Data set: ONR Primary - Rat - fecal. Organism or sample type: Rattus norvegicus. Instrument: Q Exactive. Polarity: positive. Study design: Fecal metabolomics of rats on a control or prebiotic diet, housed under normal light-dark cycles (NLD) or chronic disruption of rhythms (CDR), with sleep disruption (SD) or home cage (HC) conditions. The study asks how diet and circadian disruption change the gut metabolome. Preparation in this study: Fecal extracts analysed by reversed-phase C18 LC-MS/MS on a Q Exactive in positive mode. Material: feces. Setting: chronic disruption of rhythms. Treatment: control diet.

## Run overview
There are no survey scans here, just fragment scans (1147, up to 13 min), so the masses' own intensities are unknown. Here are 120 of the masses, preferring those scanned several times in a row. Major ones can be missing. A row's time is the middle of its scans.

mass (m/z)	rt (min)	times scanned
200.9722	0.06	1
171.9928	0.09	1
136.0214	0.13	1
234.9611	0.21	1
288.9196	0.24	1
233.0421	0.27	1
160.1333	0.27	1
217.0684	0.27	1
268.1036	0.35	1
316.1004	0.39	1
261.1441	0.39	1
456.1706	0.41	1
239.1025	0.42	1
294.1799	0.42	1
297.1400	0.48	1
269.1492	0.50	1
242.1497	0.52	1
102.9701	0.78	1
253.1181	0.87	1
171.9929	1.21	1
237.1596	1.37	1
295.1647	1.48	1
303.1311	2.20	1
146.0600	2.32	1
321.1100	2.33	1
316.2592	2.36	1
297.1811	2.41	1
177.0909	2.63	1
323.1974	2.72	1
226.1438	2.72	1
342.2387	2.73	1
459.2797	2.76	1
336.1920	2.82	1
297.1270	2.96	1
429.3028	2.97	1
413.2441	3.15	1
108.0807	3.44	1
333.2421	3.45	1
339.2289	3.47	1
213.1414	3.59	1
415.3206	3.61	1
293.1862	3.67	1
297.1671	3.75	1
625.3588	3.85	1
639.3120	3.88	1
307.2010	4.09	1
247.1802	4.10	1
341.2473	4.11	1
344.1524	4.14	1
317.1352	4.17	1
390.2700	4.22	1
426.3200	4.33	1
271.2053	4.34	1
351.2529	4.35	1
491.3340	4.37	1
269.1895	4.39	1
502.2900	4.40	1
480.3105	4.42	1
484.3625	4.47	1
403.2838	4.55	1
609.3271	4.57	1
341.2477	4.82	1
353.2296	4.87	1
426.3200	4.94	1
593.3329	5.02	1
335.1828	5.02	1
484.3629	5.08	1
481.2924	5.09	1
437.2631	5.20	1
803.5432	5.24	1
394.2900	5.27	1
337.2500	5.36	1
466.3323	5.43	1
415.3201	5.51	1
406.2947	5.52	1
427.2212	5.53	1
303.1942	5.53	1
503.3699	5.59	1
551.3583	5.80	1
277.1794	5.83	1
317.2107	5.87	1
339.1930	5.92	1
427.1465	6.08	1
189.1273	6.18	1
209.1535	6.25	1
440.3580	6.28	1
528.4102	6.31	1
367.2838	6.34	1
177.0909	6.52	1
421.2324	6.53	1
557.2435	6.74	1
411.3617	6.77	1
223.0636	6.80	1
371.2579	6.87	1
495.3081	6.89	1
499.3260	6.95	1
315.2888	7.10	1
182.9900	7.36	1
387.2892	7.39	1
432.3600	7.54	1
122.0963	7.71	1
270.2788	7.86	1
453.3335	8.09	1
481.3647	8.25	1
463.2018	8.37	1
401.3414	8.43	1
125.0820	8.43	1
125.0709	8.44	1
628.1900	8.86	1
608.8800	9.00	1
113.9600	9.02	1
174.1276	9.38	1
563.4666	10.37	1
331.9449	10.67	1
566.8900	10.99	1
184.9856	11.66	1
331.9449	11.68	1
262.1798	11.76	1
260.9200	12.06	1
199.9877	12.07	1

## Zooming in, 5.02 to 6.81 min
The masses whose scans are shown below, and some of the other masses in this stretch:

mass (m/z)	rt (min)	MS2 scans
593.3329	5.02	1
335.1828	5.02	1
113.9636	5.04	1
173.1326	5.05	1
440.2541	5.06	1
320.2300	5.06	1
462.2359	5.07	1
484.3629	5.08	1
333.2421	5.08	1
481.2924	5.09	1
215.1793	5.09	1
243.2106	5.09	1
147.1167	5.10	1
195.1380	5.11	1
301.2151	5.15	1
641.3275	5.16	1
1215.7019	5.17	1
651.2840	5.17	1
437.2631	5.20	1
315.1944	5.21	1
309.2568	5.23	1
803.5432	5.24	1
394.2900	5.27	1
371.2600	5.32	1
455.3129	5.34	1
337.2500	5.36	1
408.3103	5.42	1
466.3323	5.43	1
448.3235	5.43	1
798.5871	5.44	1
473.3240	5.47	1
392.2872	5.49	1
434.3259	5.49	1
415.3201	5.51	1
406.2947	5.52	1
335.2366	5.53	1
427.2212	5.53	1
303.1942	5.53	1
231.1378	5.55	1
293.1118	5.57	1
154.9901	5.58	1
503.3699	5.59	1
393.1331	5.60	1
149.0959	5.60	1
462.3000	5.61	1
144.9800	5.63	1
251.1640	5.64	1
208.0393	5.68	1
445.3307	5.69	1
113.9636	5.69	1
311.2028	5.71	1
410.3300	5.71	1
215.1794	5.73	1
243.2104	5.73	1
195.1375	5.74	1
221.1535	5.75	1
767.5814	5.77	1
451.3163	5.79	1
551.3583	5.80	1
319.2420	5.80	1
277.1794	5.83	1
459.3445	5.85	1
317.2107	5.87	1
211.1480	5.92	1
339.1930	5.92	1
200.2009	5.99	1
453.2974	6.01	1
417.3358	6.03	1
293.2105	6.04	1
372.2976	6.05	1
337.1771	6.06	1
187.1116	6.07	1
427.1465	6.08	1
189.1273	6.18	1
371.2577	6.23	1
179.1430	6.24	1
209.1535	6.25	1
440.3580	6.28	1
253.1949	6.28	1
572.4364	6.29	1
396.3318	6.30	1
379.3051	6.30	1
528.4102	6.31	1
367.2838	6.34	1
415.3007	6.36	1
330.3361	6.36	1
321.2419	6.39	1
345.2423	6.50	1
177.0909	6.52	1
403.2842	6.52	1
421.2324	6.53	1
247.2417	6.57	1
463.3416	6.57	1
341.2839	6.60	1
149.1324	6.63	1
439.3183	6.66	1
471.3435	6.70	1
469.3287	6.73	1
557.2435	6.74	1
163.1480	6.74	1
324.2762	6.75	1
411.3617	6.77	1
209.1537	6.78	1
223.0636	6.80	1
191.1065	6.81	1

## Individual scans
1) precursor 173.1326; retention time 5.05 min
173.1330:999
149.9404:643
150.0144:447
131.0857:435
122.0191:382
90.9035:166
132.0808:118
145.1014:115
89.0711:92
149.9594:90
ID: Composition C13H17+; not identified further. A better scan would help confirm this.

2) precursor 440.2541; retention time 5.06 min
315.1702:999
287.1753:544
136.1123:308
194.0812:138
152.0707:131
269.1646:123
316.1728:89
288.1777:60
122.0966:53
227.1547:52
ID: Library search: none. Tentative formulas, best first: C25H34N3O4+ 0.89. The first would be C25H33N3O4 as [M+H]+. If C25H34N3O4+: assigned ions: 315.1702 C18H23N2O3+, 287.1753 C17H23N2O2+, 269.1646 C17H21N2O+, 227.1547 C15H19N2+, 194.0812 C10H12NO3+, 152.0707 C8H10NO2+, 136.1123 C9H14N+, 122.0966 C8H12N+.

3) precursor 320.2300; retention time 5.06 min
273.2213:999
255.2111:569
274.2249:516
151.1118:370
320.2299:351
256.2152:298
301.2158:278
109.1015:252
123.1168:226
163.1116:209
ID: C20H31O3+; most likely C20H30O3 as [M+H]+. No structure assigned. What was isolated is the M+1 isotope of that ion. Estimated probability 0.79.

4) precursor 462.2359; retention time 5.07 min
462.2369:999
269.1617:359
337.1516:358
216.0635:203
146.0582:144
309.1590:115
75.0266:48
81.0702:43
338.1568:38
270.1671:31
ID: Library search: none. Formula: undetermined. Low-mass fragments fit 81.0702 C6H9+.

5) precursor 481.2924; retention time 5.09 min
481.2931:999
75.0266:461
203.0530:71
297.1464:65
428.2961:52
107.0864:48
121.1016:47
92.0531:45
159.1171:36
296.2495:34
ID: Tentative composition C28H42NaO5+. Another ion of the same compound would help confirm this.

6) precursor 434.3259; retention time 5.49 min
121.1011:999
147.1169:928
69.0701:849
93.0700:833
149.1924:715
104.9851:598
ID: Tentative composition C26H44NO4+. Estimated probability 0.83.
Peaks:
147.1169 = C11H15+
121.1011 = C9H13+
93.0700 = C7H9+
69.0701 = C5H9+
Candidates for C26H40O4 [M+NH4]+, with the chance of each:
CCC(=O)OCC12C(=CCCC1C)CCC1C3CCC(OC(=O)CC)C3(C)CCC12, p=11%
other, p=89%

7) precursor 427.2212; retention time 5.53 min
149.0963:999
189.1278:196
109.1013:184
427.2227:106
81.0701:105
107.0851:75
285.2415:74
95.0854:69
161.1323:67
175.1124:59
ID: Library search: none. Tentative formulas, best first: C20H37NaO6P+ 0.16. Low-mass fragments fit 161.1323 C12H17+, 149.0963 C10H13O+, 109.1013 C8H13+, 107.0851 C8H11+, 95.0854 C7H11+, 81.0701 C6H9+.

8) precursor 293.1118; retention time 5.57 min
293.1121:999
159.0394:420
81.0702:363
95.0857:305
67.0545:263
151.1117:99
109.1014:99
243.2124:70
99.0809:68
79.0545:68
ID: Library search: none. Formula: undetermined. Low-mass fragments fit 151.1117 C10H15O+, 109.1014 C8H13+, 99.0809 C6H11O+, 95.0857 C7H11+, 81.0702 C6H9+, 79.0545 C6H7+, 67.0545 C5H7+.

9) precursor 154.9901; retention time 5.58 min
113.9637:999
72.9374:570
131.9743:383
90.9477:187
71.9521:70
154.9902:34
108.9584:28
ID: Reads as inorganic or metal-containing ion. Estimated probability 0.80.

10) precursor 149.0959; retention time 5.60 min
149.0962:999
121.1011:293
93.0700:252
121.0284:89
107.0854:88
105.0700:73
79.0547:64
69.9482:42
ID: C10H13O+; most likely C10H12O as [M+H]+. No structure assigned. Estimated probability 0.70.
Peaks:
149.0962 = C10H13O+ (precursor)
121.1011 = C9H13+ loss of CO
107.0854 = C8H11+ loss of C2H2O
105.0700 = C8H9+ loss of C2H4O
93.0700 = C7H9+ loss of C3H4O
79.0547 = C6H7+ loss of C4H6O
Candidates for C10H12O [M+H]+, with the chance of each:
Mesitaldehyde, Cc1cc(C)c(C=O)c(C)c1, p=9%
Cuminaldehyde, CC(C)c1ccc(C=O)cc1, p=3%
2,4,5-trimethylbenzaldehyde, Cc1cc(C)c(C=O)cc1C, p=3%
other, p=85%

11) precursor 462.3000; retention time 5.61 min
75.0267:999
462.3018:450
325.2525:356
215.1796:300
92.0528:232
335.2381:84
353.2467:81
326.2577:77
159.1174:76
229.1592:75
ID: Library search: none. Formula: undetermined. Low-mass fragments fit 159.1174 C12H15+.

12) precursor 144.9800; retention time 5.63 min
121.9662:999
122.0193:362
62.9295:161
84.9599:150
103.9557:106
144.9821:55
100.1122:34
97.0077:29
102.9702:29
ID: Reads as inorganic or metal-containing ion. Estimated probability 0.80.

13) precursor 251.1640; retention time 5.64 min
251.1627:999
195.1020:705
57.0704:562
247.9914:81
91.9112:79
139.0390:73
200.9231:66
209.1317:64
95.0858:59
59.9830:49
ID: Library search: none. Tentative formulas, best first: C15H23O3+ 0.70. The first would be C15H22O3 as [M+H]+. If C15H23O3+: fragment formulas: 195.1020 C11H15O3+, 139.0390 C7H7O3+, 95.0858 C7H11+, 57.0704 C4H9+. Precursor loses C4H8 to 195.1020.

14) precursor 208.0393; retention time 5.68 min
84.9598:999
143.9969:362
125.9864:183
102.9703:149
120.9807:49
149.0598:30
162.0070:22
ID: Likely calcium adduct ion: CaC7H10N3O2+. Estimated probability 0.80.

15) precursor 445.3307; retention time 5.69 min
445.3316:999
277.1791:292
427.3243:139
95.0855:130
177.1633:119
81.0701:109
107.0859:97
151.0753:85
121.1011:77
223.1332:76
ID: C28H45O4+; most likely C28H44O4 as [M+H]+. No structure assigned. Estimated probability 0.84.
Peaks:
445.3316 = C28H45O4+ (precursor)
277.1791 = C17H25O3+ loss of C11H20O
223.1332 = C13H19O3+
177.1633 = C13H21+
151.0753 = C9H11O2+
121.1011 = C9H13+
107.0859 = C8H11+
95.0855 = C7H11+
81.0701 = C6H9+

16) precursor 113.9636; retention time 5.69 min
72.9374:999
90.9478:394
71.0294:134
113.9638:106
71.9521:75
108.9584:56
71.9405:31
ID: Likely iron adduct ion: FeC2H4NO+. Estimated probability 0.97.

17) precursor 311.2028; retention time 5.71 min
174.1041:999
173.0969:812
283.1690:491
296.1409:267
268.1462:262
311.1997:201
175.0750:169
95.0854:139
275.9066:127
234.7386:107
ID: Tentative composition C21H27O2+. Estimated probability 0.63.
Peaks:
311.1997 = C21H27O2+ (precursor)
283.1690 = C19H23O2+ loss of C2H4
268.1462 = C18H20O2+•
175.0750 = C11H11O2+ loss of C10H16
174.1041 = C12H14O+•
173.0969 = C12H13O+ loss of C9H14O
95.0854 = C7H11+

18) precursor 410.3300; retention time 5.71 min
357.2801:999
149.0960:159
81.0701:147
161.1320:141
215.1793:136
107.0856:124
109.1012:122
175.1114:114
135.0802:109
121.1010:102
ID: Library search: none. Formula: undetermined. Low-mass fragments fit 161.1320 C12H17+, 149.0960 C10H13O+, 121.1010 C9H13+, 109.1012 C8H13+, 107.0856 C8H11+, 81.0701 C6H9+.

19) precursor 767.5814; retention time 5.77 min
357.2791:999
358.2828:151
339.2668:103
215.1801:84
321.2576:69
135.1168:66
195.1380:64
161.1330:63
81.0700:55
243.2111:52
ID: [M+H]+ of C48H78O7; a weak lead is CC(CCC(=O)OC1CCC2(C)C(CCC3C2CC(O)C2(C)C(C(C)CCC(=O)O)CCC32)C1)C1CCC2C3CCC4CC(O)CCC4(C)C3CC(O)C12C or something close to it. Estimated probability 0.51.
Peaks:
357.2791 = C24H37O2+
321.2576 = C24H33+
243.2111 = C18H27+
215.1801 = C16H23+
195.1380 = C12H19O2+
161.1330 = C12H17+
135.1168 = C10H15+
81.0700 = C6H9+

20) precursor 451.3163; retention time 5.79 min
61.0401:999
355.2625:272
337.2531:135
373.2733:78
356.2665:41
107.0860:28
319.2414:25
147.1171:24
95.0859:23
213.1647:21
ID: C25H43N2O5+; most likely C25H42N2O5 as [M+H]+. No structure assigned. A better scan would help confirm this. Estimated probability 0.77.
Peaks:
373.2733 = C24H37O3+ loss of CH6N2O2
355.2625 = C24H35O2+
337.2531 = C24H33O+
Candidates for C25H42N2O5 [M+H]+, with the chance of each:
CC(CCC(=O)O)C1CCC2C3C(O)CC4CC(NC(N)=O)CCC4(C)C3CC(O)C12C (in silico), p=12%
other, p=88%

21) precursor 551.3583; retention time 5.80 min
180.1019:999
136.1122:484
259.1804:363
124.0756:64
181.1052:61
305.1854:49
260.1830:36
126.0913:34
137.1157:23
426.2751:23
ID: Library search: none. Tentative formulas, best first: C32H47N4O4+ 0.13. Low-mass fragments fit 136.1122 C9H14N+, 124.0756 C7H10NO+.

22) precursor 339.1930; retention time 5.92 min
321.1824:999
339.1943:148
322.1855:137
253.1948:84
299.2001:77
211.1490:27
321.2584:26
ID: C20H28NaO3+; most likely C20H28O3 as [M+Na]+. No structure assigned. Estimated probability 0.92.
Peaks:
339.1943 = C20H28NaO3+ (precursor)
321.1824 = C20H26NaO2+ loss of H2O
299.2001 = C20H27O2+ loss of HNaO
253.1948 = C19H25+ loss of CH3NaO3
Candidates for C20H28O3 [M+Na]+, with the chance of each:
CC(C)(O)c1ccc2c(c1)CCC1C(C)(C(=O)O)CCCC21C, p=47%
CC(C)c1ccc2c(c1)C(O)CC1C(C)(C(=O)O)CCCC21C, p=10%
other, p=43%

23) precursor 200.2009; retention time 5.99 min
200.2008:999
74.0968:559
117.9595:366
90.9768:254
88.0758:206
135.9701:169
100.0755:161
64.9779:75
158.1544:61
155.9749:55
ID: C12H26NO+; most likely C12H25NO as [M+H]+. No structure assigned. Estimated probability 0.96.
Peaks:
200.2008 = C12H26NO+ (precursor)
158.1544 = C9H20NO+ loss of C3H6
100.0755 = C5H10NO+ loss of C7H16
88.0758 = C4H10NO+ loss of C8H16
74.0968 = C4H12N+ loss of C8H14O
Candidates for C12H25NO [M+H]+, with the chance of each:
N,N-diethyloctanamide, CCCCCCCC(=O)N(CC)CC, p=34%
N-methyl-N-propyloctanamide, CCCCCCCC(=O)N(C)CCC, p=8%
Dodecanamide, CCCCCCCCCCCC(N)=O, p=3%
other, p=55%

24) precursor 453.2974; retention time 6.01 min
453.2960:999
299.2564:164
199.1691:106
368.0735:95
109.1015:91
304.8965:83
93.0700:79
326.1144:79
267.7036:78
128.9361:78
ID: Tentative composition C22H46O7P+. A better scan would help confirm this.

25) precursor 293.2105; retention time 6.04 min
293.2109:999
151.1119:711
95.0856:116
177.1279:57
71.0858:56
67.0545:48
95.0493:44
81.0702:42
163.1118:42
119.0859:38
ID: Composition C18H29O3+; not identified further. Estimated probability 1.00.
Peaks:
293.2109 = C18H29O3+ (precursor)
177.1279 = C12H17O+ loss of C6H12O2
163.1118 = C11H15O+ loss of C7H14O2
151.1119 = C10H15O+ loss of C8H14O2
119.0859 = C9H11+ loss of C9H18O3
95.0856 = C7H11+ loss of C11H18O3
95.0493 = C6H7O+ loss of C12H22O2
81.0702 = C6H9+
71.0858 = C5H11+
67.0545 = C5H7+

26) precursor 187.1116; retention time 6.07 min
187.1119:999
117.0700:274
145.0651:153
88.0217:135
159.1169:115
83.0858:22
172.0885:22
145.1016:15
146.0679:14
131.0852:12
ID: Composition C13H15O+; not identified further. Estimated probability 0.99.
Peaks:
187.1119 = C13H15O+ (precursor)
159.1169 = C12H15+ loss of CO
145.1016 = C11H13+ loss of C2H2O
145.0651 = C10H9O+ loss of C3H6
131.0852 = C10H11+ loss of C3H4O
117.0700 = C9H9+ loss of C4H6O
83.0858 = C6H11+ loss of C7H4O

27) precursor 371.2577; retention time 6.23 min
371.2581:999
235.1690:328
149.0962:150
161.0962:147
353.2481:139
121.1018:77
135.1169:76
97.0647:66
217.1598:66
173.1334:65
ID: Composition C24H35O3+; not identified further. Estimated probability 1.00.
Peaks:
371.2581 = C24H35O3+ (precursor)
353.2481 = C24H33O2+ loss of H2O
235.1690 = C15H23O2+ loss of C9H12O
217.1598 = C15H21O+ loss of C9H14O2
173.1334 = C13H17+ loss of C11H18O3
161.0962 = C11H13O+
149.0962 = C10H13O+
135.1169 = C10H15+
121.1018 = C9H13+
97.0647 = C6H9O+

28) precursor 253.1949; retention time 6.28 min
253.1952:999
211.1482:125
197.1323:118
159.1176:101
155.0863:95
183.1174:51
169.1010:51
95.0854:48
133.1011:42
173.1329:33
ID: Composition C19H25+; not identified further. Estimated probability 1.00.
Peaks:
253.1952 = C19H25+ (precursor)
211.1482 = C16H19+ loss of C3H6
197.1323 = C15H17+ loss of C4H8
183.1174 = C14H15+ loss of C5H10
173.1329 = C13H17+ loss of C6H8
169.1010 = C13H13+ loss of C6H12
159.1176 = C12H15+ loss of C7H10
155.0863 = C12H11+ loss of C7H14
133.1011 = C10H13+ loss of C9H12
95.0854 = C7H11+ loss of C12H14

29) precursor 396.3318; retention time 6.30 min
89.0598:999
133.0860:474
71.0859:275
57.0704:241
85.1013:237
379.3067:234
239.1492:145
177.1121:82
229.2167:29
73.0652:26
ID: [M+NH4]+ of C20H42O6; a weak lead is 2-[2-[2-[2-(2-decoxyethoxy)ethoxy]ethoxy]ethoxy]ethanol, CCCCCCCCCCOCCOCCOCCOCCOCCO or something close to it. Estimated probability 0.52.
Peaks:
379.3067 = C20H43O6+ loss of NH3
239.1492 = C10H23O6+ loss of C10H23N
177.1121 = C8H17O4+
133.0860 = C6H13O3+
89.0598 = C4H9O2+
85.1013 = C6H13+
71.0859 = C5H11+
57.0704 = C4H9+

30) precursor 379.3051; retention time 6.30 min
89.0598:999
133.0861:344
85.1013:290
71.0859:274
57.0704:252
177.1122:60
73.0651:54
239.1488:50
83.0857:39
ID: Elutes with scan 29, and together they fit one molecule, C20H42O6, as [M+NH4]+ there and [M+H]+ here. That would make the ion C20H43O6+.
Peaks:
239.1488 = C10H23O6+ loss of C10H20
177.1122 = C8H17O4+
133.0861 = C6H13O3+
89.0598 = C4H9O2+
85.1013 = C6H13+
73.0651 = C4H9O+
71.0859 = C5H11+
57.0704 = C4H9+

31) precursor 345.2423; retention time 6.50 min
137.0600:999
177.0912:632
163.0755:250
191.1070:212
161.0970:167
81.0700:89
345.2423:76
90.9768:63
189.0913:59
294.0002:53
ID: Composition C22H33O3+; not identified further. Estimated probability 1.00.
Peaks:
345.2423 = C22H33O3+ (precursor)
191.1070 = C12H15O2+ loss of C10H18O
189.0913 = C12H13O2+ loss of C10H20O
177.0912 = C11H13O2+ loss of C11H20O
163.0755 = C10H11O2+ loss of C12H22O
161.0970 = C11H13O+ loss of C11H20O2
137.0600 = C8H9O2+
81.0700 = C6H9+

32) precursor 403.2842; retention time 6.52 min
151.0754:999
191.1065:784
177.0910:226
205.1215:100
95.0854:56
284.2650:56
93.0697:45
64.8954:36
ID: Composition C25H39O4+; not identified further. Estimated probability 1.00.
Peaks:
205.1215 = C13H17O2+ loss of C12H22O2
191.1065 = C12H15O2+
177.0910 = C11H13O2+
151.0754 = C9H11O2+
95.0854 = C7H11+
93.0697 = C7H9+

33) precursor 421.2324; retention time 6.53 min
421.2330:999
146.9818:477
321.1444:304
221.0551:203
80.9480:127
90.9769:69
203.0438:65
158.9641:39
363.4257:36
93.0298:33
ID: C18H39NaO7P+; most likely C18H39O7P as [M+Na]+. No structure assigned. Estimated probability 0.97.
Peaks:
421.2330 = C18H39NaO7P+ (precursor)
321.1444 = C12H27NaO6P+ loss of C6H12O
221.0551 = C6H15NaO5P+
203.0438 = C6H13NaO4P+
146.9818 = C2H5NaO4P+
Candidates for C18H39O7P [M+Na]+, with the chance of each:
Tri(butoxyethyl)phosphate, CCCCOCCOP(=O)(OCCOCCCC)OCCOCCCC, p=17%
other, p=83%

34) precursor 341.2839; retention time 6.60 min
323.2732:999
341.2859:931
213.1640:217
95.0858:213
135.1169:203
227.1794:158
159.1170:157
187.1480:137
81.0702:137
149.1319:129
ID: Composition C24H37O+; not identified further. Estimated probability 1.00. Class: Steroids and steroid derivatives.
Peaks:
341.2859 = C24H37O+ (precursor)
323.2732 = C24H35+ loss of H2O
227.1794 = C17H23+ loss of C7H14O
213.1640 = C16H21+ loss of C8H16O
187.1480 = C14H19+ loss of C10H18O
159.1170 = C12H15+ loss of C12H22O
149.1319 = C11H17+ loss of C13H20O
135.1169 = C10H15+
95.0858 = C7H11+
81.0702 = C6H9+
Candidates, with the chance of each:
CC(CCC=O)C1CCC2C3CCC4CC(O)CCC4(C)C3=CCC12C as [M+H-H2O]+, p=4%
CC(=O)CCCC1CCC2C3CC=C4CC(O)CCC4(C)C3CCC12C as [M+H-H2O]+, p=3%
Lithocholic acid, CC(CCC(=O)O)C1CCC2C3CCC4CC(O)CCC4(C)C3CCC12C as [M+H-2H2O]+, p=3%
other, p=90%

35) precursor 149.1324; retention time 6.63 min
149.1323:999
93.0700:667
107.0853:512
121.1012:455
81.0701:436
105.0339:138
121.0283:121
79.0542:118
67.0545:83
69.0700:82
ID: Composition C11H17+; not identified further. Estimated probability 1.00.
Peaks:
149.1323 = C11H17+ (precursor)
121.1012 = C9H13+ loss of C2H4
107.0853 = C8H11+ loss of C3H6
93.0700 = C7H9+ loss of C4H8
81.0701 = C6H9+ loss of C5H8
79.0542 = C6H7+ loss of C5H10
69.0700 = C5H9+ loss of C6H8
67.0545 = C5H7+ loss of C6H10

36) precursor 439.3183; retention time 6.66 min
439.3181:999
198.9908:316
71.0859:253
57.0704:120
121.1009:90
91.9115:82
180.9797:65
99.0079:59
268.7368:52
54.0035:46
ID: Tentative composition C27H44NaO3+. Another ion of the same compound would help confirm this.

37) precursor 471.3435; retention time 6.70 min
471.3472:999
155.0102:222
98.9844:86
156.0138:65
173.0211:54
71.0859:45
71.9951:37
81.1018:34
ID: Tentative composition C28H48NaO4+. A better scan would help confirm this. Estimated probability 0.80.
Peaks:
471.3472 = C28H48NaO4+ (precursor)
173.0211 = C8H6NaO3+
71.0859 = C5H11+

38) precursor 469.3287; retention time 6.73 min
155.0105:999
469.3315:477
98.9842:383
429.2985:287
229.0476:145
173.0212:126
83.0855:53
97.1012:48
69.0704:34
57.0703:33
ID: Tentative composition C23H50O7P+. Estimated probability 0.56.
Peaks:
469.3315 = C23H50O7P+ (precursor)
429.2985 = C20H46O7P+ loss of C3H4
229.0476 = C6H14O7P+
173.0212 = C3H10O6P+
155.0105 = C3H8O5P+
98.9842 = H4O4P+
97.1012 = C7H13+
83.0855 = C6H11+

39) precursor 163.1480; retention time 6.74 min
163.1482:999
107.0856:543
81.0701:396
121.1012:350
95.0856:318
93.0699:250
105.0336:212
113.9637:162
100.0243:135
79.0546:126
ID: Composition C12H19+; not identified further. Estimated probability 0.99.
Peaks:
163.1482 = C12H19+ (precursor)
121.1012 = C9H13+ loss of C3H6
107.0856 = C8H11+ loss of C4H8
95.0856 = C7H11+ loss of C5H8
93.0699 = C7H9+ loss of C5H10
81.0701 = C6H9+ loss of C6H10
79.0546 = C6H7+ loss of C6H12

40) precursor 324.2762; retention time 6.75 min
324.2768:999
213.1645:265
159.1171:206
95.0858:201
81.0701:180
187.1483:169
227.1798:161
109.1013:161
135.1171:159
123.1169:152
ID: Tentative composition C24H35+. What was isolated is the M+1 isotope of that ion. Estimated probability 0.81.

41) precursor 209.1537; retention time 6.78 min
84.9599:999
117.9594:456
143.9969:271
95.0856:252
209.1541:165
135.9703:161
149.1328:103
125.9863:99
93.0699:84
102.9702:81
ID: Composition C13H21O2+; not identified further. A better scan would help confirm this. Some main peaks are unassigned, so the spectrum may be mixed.

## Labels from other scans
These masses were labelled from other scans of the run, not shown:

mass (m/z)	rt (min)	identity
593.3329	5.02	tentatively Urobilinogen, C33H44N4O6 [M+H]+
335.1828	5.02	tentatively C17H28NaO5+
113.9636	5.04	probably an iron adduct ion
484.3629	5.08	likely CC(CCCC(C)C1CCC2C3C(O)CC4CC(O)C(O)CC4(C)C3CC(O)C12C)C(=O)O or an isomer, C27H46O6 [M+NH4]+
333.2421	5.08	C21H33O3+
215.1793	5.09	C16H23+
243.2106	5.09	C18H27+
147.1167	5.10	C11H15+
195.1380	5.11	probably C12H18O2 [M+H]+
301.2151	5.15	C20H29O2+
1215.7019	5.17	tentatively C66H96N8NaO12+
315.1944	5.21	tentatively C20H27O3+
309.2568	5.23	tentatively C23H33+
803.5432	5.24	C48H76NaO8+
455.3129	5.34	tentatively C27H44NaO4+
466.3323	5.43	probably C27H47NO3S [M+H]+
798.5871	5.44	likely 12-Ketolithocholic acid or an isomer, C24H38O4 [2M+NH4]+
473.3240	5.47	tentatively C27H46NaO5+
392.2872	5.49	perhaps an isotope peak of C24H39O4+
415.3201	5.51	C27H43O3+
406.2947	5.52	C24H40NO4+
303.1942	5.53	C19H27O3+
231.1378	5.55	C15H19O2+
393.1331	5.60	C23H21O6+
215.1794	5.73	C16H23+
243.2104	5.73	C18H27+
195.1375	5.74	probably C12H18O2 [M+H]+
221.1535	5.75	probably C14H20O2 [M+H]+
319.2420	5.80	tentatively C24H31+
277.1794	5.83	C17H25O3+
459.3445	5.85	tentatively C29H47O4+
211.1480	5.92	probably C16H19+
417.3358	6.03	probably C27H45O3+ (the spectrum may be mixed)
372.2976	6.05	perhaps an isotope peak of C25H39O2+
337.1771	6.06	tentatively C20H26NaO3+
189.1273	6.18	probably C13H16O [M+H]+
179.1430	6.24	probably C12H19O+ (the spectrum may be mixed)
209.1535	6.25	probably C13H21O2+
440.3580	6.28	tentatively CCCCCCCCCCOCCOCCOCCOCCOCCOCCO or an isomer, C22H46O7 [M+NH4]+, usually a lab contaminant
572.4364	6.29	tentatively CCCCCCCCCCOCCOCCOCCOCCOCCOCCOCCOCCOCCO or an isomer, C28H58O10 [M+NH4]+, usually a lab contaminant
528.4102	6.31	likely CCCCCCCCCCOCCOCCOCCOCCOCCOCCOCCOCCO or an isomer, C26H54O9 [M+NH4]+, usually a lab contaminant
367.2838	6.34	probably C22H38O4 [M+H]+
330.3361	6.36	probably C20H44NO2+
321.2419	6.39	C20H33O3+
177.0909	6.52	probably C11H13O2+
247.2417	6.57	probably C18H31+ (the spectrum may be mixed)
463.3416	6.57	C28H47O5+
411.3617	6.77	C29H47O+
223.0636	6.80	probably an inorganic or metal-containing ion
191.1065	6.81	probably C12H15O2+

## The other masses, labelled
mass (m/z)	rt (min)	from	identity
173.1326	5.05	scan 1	probably C13H17+
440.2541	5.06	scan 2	no label
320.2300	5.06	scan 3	perhaps an isotope peak of C20H31O3+
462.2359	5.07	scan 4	no label
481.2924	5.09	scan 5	tentatively C28H42NaO5+
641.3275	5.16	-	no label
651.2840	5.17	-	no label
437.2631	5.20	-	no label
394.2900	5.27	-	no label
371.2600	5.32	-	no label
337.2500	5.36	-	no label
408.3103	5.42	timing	probably [M+NH4]+ of the molecule that gives 798.5871 (likely 12-Ketolithocholic acid or an isomer)
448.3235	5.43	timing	probably [M+H-H2O]+ of the molecule that gives 466.3323 (C27H47NO3S)
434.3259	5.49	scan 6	tentatively C26H44NO4+
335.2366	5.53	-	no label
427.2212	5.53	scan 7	no label
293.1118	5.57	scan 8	no label
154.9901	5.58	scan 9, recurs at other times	probably an inorganic or metal-containing ion (perhaps background, or a peak's tail)
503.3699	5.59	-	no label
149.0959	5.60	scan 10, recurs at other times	probably C10H12O [M+H]+ (perhaps background, or a peak's tail)
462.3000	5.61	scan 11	no label
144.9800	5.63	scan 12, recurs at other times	probably an inorganic or metal-containing ion (perhaps background, or a peak's tail)
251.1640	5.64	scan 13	no label
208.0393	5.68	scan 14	probably a calcium adduct ion
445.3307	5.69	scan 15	probably C28H44O4 [M+H]+
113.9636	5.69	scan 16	probably an iron adduct ion
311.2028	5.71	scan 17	tentatively C21H27O2+
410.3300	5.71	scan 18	no label
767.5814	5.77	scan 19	tentatively CC(CCC(=O)OC1CCC2(C)C(CCC3C2CC(O)C2(C)C(C(C)CCC(=O)O)CCC32)C1)C1CCC2C3CCC4CC(O)CCC4(C)C3CC(O)C12C or an isomer, C48H78O7 [M+H]+
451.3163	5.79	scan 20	probably C25H42N2O5 [M+H]+
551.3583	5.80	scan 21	no label
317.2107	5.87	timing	probably [M+H]+ of the molecule that gives 339.1930 (C20H28O3)
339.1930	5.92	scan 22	probably C20H28O3 [M+Na]+
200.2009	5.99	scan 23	probably C12H25NO [M+H]+
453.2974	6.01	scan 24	tentatively C22H46O7P+
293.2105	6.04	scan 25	C18H29O3+
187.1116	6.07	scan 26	C13H15O+
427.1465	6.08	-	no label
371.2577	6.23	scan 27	C24H35O3+
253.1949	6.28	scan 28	C19H25+
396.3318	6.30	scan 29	tentatively 2-[2-[2-[2-(2-decoxyethoxy)ethoxy]ethoxy]ethoxy]ethanol or an isomer, C20H42O6 [M+NH4]+, usually a lab contaminant
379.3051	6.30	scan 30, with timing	probably [M+H]+ of the molecule that gives 396.3318 (C20H42O6), usually a lab contaminant
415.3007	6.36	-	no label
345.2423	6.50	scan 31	C22H33O3+
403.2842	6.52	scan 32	C25H39O4+
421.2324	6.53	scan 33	probably C18H39O7P [M+Na]+
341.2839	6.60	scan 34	C24H37O+
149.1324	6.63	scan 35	C11H17+
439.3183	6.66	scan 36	tentatively C27H44NaO3+
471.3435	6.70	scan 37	tentatively C28H48NaO4+
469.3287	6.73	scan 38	tentatively C23H50O7P+
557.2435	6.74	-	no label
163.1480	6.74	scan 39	C12H19+
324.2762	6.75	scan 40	perhaps an isotope peak of C24H35+
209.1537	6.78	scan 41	probably C13H21O2+ (the spectrum may be mixed)

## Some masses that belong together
- At 5.43 min, 2 masses probably come from one molecule, C27H47NO3S: 466.3323 [M+H]+ and 448.3235 [M+H-H2O]+.
- At 5.44 min, 2 masses probably come from one molecule, likely 12-Ketolithocholic acid or an isomer (C24H38O4): 798.5871 [2M+NH4]+ and 408.3103 [M+NH4]+.
- At 5.92 min, 2 masses probably come from one molecule, C20H28O3: 339.1930 [M+Na]+ and 317.2107 [M+H]+.
- At 6.30 min, 2 masses probably come from one molecule, tentatively 2-[2-[2-[2-(2-decoxyethoxy)ethoxy]ethoxy]ethoxy]ethanol or an isomer (C20H42O6), usually a lab contaminant: 396.3318 [M+NH4]+ and 379.3051 [M+H]+.